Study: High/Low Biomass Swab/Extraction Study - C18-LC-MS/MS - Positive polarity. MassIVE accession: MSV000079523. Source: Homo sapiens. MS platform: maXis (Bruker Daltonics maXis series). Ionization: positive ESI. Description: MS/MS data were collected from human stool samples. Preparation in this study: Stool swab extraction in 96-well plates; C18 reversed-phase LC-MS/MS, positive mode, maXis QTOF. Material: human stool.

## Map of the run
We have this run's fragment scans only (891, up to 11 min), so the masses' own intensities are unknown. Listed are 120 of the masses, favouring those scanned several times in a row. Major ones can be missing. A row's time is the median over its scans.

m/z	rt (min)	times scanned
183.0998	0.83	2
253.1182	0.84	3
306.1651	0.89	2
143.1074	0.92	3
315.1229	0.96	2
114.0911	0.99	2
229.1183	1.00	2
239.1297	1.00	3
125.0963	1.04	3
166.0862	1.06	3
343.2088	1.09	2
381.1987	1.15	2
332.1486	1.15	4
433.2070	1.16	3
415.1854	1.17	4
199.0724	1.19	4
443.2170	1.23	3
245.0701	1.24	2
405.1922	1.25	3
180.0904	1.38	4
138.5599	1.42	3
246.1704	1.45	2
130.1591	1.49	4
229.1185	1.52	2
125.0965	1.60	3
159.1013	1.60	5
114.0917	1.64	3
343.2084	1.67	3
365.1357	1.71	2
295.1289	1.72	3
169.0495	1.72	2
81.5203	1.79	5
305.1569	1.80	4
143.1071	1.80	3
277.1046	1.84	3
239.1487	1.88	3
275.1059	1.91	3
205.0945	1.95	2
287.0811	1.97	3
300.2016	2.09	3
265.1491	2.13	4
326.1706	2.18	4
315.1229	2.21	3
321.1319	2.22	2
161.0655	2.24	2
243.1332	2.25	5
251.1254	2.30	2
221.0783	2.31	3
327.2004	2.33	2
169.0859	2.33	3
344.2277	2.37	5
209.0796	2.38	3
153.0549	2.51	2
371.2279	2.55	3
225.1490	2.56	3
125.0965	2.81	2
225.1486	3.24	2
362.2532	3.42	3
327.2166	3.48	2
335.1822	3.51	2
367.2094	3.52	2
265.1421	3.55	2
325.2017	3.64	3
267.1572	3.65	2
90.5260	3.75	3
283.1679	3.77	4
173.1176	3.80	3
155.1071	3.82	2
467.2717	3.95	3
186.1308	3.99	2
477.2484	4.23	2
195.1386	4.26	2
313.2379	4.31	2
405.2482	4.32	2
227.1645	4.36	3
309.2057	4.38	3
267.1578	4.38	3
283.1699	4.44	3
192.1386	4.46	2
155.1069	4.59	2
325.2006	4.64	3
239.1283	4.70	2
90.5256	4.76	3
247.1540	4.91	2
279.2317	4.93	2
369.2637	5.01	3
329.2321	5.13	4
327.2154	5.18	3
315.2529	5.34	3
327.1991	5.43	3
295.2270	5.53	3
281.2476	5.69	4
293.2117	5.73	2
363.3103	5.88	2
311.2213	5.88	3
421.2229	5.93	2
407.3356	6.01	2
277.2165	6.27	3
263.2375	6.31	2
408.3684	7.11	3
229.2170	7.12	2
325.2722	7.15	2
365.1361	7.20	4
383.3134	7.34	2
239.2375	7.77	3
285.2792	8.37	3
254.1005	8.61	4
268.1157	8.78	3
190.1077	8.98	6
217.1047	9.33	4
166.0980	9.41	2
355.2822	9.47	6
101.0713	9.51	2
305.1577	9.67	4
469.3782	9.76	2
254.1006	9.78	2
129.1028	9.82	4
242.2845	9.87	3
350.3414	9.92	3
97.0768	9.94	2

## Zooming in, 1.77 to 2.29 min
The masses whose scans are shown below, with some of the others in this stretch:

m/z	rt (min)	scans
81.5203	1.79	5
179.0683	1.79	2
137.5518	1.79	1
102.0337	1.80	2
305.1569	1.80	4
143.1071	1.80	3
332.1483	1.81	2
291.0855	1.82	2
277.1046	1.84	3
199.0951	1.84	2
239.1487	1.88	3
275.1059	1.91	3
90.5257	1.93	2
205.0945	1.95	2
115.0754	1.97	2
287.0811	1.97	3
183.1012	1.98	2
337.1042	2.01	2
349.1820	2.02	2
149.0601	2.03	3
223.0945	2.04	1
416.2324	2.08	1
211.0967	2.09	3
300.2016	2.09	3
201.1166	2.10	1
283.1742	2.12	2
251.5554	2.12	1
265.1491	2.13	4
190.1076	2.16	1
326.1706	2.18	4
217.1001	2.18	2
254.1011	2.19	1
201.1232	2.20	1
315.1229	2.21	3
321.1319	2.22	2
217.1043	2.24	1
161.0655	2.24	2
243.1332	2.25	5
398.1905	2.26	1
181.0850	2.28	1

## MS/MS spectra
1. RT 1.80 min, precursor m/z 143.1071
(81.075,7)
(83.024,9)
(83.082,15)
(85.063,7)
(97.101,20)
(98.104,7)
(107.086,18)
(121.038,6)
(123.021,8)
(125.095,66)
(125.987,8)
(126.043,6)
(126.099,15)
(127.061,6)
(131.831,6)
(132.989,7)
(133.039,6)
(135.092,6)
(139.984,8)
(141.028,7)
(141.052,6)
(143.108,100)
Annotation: The ion is C8H15O2+. Confidence 0.99.
Possible structures for C8H14O2 [M+H]+ (probability): 4,6-dimethyloxepan-2-one, CC1COC(=O)CC(C)C1 10%; CCCC1CCCC(=O)O1 9%; other 81%
Fragment ions: 97.101: C7H13+ loss of CH2O2; 107.086: C8H11+ loss of 2 H2O; 125.095: C8H13O+ loss of H2O; 143.108: C8H15O2+ (precursor)

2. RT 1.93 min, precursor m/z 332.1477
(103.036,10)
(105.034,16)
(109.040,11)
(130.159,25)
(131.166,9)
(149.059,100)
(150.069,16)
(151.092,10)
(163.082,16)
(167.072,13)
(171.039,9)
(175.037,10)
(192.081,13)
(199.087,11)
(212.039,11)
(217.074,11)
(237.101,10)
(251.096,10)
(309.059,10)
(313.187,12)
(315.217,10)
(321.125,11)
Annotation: Ion formula probably C18H22NO5+. A better scan would help confirm this. Confidence 0.73.
Fragment ions: 105.034: C7H5O+; 149.059: C9H9O2+; 167.072: C9H11O3+

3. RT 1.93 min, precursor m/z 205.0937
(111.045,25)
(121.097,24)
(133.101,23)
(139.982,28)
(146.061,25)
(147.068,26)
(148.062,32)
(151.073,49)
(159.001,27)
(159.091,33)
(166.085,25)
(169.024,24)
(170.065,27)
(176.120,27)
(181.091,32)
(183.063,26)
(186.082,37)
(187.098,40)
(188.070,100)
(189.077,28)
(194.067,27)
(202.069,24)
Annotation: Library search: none. No confident formula.

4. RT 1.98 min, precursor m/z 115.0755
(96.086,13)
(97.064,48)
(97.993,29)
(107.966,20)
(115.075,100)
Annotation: Likely formula C6H10O2 ([M+H]+, ion C6H11O2+).

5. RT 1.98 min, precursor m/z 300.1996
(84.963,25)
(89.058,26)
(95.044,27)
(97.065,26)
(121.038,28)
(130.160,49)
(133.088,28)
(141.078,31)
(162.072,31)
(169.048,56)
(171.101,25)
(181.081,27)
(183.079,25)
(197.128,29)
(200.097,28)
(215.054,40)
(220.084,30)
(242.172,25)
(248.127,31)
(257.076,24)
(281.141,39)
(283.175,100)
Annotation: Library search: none. No confident formula. Neutral losses: NH3 to 283.175. Low-mass fragments fit 130.160 C8H20N+.

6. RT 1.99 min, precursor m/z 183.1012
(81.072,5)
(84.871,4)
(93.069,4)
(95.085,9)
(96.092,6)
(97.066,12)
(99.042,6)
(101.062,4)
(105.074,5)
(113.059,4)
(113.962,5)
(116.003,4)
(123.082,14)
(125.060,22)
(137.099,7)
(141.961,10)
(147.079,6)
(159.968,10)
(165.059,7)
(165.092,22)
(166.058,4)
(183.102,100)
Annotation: The ion is C10H15O3+.

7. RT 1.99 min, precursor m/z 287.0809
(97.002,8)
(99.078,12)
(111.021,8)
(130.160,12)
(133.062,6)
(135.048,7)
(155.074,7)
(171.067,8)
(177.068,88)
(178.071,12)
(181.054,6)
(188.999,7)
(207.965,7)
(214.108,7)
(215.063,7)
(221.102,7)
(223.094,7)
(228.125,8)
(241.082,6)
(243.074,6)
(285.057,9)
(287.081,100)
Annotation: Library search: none. No confident formula.

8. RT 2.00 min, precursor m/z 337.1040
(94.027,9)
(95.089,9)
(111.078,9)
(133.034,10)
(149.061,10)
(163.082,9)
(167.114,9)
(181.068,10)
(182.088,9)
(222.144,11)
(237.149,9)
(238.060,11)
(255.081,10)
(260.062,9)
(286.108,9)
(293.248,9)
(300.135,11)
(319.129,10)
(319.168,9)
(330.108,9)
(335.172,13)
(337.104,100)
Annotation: The ion is C18H18NaO5+. This ion alone may not settle the call.

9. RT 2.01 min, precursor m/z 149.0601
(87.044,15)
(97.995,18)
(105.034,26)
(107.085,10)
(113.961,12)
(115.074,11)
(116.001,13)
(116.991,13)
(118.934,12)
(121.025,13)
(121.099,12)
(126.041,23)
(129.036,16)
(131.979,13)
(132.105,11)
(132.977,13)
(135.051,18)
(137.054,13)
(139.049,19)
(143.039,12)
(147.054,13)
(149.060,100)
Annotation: Ion formula probably C9H9O2+. Much of the strong signal is not assigned to this ion.

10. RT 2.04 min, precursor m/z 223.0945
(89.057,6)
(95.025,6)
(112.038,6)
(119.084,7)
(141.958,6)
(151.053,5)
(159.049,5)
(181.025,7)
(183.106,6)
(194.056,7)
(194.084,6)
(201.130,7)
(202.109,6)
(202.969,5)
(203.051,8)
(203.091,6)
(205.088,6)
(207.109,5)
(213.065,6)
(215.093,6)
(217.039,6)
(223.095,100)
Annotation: Ion formula probably C10H16NaO4+. This ion alone may not settle the call.

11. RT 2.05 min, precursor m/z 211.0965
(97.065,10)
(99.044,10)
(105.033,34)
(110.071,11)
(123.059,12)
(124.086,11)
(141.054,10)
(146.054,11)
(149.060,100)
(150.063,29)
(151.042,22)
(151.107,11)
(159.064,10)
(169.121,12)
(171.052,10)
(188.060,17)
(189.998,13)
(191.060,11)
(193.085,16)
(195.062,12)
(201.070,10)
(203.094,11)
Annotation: Ion formula probably C11H15O4+.

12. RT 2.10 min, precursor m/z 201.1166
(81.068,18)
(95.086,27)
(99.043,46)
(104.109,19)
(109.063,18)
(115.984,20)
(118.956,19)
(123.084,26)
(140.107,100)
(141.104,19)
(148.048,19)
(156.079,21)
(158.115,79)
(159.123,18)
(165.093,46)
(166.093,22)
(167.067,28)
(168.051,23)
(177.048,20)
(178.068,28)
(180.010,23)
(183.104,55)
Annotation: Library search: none. No confident formula. Low-mass fragments fit 95.086 C7H11+.

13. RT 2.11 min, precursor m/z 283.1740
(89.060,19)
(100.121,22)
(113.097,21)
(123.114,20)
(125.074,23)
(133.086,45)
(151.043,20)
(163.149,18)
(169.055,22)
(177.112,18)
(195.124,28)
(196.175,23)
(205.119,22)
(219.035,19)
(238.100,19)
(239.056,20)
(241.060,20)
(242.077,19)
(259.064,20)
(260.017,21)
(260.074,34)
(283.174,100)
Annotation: Ion formula probably C12H27O7+. A better scan would help confirm this. Much of the strong signal is not assigned to this ion.

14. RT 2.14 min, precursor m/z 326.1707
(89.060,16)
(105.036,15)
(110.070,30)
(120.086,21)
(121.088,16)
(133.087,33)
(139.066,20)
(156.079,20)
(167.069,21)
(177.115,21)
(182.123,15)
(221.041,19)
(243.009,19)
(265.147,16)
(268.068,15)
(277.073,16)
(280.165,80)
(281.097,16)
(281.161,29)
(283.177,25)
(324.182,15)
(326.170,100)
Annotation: Ion formula probably C15H24N3O5+. This spectrum alone may not be enough to confirm it.

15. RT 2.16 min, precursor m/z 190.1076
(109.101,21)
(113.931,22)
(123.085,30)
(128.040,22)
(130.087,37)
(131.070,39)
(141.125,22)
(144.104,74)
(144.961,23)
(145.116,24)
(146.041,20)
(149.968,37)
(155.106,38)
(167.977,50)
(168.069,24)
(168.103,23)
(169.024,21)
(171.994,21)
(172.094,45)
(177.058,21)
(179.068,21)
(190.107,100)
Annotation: Ion formula probably C8H16NO4+. Much of the strong signal is not assigned to this ion.

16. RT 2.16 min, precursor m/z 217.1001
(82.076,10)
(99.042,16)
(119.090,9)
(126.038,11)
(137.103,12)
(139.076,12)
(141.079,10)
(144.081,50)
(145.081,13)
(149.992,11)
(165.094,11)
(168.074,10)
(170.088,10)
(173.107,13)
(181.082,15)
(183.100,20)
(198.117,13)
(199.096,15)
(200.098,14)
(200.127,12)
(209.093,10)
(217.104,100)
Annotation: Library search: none. No confident formula.

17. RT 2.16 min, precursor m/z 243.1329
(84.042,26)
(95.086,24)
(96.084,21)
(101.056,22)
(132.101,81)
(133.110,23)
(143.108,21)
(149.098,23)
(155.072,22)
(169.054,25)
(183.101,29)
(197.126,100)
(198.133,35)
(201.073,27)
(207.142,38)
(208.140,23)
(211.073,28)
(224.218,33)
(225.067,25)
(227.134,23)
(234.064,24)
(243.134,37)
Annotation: Ion formula probably C11H19N2O4+. A better scan would help confirm this. Much of the strong signal is not assigned to this ion.

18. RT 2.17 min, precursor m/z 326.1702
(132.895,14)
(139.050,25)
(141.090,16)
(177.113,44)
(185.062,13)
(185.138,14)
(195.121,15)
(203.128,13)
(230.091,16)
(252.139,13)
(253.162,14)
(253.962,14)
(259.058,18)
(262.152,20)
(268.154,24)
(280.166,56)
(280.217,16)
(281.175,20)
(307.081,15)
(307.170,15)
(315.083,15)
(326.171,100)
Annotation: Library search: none. Candidate ion formulas, none certain: C15H24N3O5+ 0.27. Neutral losses: CH2O2 to 280.166, CH2O2 + H2O to 262.152.

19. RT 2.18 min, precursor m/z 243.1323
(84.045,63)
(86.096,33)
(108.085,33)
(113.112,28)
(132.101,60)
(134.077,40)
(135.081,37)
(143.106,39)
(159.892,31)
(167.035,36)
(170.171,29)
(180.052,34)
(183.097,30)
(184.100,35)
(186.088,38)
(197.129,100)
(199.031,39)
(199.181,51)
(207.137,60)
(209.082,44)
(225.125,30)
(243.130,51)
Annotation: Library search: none. Candidate ion formulas, none certain: C11H19N2O4+ 0.49. Low-mass fragments fit 86.096 C5H12N+. Often a marker: 86.096 (leucine or isoleucine immonium); isomers are possible.

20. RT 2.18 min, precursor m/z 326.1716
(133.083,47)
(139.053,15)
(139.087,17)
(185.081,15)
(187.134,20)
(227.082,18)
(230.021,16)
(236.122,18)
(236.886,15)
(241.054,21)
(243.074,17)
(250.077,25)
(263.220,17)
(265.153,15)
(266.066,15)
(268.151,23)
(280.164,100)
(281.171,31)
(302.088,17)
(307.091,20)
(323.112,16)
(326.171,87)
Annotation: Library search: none. No confident formula. Neutral losses: CH2O2 to 280.164.

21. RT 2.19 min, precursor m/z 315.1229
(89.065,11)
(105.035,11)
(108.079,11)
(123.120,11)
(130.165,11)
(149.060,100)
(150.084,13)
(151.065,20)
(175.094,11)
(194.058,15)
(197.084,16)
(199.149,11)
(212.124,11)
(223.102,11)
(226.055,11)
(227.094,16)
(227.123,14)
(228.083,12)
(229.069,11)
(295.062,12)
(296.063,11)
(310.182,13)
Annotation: Ion formula probably C18H19O5+. Much of the strong signal is not assigned to this ion.

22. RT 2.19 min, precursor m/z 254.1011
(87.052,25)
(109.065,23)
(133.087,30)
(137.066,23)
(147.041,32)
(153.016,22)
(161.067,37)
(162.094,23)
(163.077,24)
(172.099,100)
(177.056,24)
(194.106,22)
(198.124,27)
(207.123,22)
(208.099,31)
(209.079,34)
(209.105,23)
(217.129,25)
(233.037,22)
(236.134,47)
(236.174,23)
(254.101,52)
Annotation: Ion formula probably C10H17NNaO5+. This ion alone may not settle the call. Much of the strong signal is not assigned to this ion.

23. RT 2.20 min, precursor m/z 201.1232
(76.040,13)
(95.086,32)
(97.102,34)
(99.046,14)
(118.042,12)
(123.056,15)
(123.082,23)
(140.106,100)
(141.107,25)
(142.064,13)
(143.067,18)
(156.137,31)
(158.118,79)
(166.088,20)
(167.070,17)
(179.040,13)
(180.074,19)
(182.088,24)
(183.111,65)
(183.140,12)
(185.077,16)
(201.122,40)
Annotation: Ion formula probably C9H17N2O3+.

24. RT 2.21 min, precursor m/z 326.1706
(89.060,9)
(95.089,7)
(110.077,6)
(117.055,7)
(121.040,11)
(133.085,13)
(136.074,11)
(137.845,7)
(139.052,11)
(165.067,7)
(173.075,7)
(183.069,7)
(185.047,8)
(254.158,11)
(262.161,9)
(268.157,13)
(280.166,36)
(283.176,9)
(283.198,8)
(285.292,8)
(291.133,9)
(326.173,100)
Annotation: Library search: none. Candidate ion formulas, none certain: C15H24N3O5+ 0.32. Neutral losses: H2O + NH3 to 291.133, CH2O2 to 280.166. Low-mass fragments fit 89.060 C4H9O2+. Often a marker: 89.060 (polyethylene glycol unit); isomers are possible.

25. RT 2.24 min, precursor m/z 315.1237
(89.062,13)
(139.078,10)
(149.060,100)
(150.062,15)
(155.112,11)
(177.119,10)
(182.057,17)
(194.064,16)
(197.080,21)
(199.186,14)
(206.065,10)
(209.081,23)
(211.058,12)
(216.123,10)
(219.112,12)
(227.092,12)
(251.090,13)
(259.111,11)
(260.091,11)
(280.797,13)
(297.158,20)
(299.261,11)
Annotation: Ion formula probably C18H19O5+. Confidence 0.58.
Fragment ions: 149.060: C9H9O2+; 197.080: C10H13O4+; 209.081: C11H13O4+; 211.058: C10H11O5+; 227.092: C11H15O5+ loss of C7H4; 251.090: C13H15O5+ loss of C5H4

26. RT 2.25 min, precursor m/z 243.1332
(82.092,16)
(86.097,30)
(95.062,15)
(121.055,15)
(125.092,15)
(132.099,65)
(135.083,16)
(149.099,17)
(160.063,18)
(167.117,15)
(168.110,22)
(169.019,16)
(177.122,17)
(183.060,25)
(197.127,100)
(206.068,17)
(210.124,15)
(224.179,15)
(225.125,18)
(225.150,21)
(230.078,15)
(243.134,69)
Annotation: Ion formula probably C11H19N2O4+. A better scan would help confirm this. Much of the strong signal is not assigned to this ion.

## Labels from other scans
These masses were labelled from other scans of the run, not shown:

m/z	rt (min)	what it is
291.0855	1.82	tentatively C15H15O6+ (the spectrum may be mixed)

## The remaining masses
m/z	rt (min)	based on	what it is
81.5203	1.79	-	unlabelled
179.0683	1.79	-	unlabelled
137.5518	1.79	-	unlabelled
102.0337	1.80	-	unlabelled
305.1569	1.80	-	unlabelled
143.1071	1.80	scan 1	C8H15O2+
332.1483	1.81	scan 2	tentatively C18H22NO5+
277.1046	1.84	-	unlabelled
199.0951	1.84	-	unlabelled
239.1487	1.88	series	probably an ethoxylated polymer, in a series 44.026 Da apart in neutral mass
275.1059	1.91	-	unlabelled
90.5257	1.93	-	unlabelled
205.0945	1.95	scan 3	unlabelled
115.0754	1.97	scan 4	probably C6H10O2 [M+H]+
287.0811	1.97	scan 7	unlabelled
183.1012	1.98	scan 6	probably C10H15O3+
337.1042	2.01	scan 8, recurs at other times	probably C18H18NaO5+ (perhaps background, or a peak's tail)
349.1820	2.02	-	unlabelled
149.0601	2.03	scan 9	tentatively C9H9O2+ (the spectrum may be mixed)
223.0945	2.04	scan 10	tentatively C10H16NaO4+
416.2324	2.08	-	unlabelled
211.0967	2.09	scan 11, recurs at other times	tentatively C11H15O4+ (perhaps background, or a peak's tail)
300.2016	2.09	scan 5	unlabelled
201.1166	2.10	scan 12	unlabelled
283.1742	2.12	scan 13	tentatively C12H27O7+ (the spectrum may be mixed), in a PEG-type series, so probably a contaminant
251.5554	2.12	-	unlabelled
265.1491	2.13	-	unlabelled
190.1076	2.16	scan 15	tentatively C8H16NO4+ (the spectrum may be mixed)
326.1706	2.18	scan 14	tentatively C15H24N3O5+
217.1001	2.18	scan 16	unlabelled
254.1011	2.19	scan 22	tentatively C10H17NNaO5+ (the spectrum may be mixed)
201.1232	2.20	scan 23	tentatively C9H17N2O3+
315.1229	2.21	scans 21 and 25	tentatively C18H19O5+ (the spectrum may be mixed)
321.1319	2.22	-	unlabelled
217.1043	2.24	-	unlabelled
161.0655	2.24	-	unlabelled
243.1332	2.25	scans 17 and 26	tentatively C11H19N2O4+ (the spectrum may be mixed)
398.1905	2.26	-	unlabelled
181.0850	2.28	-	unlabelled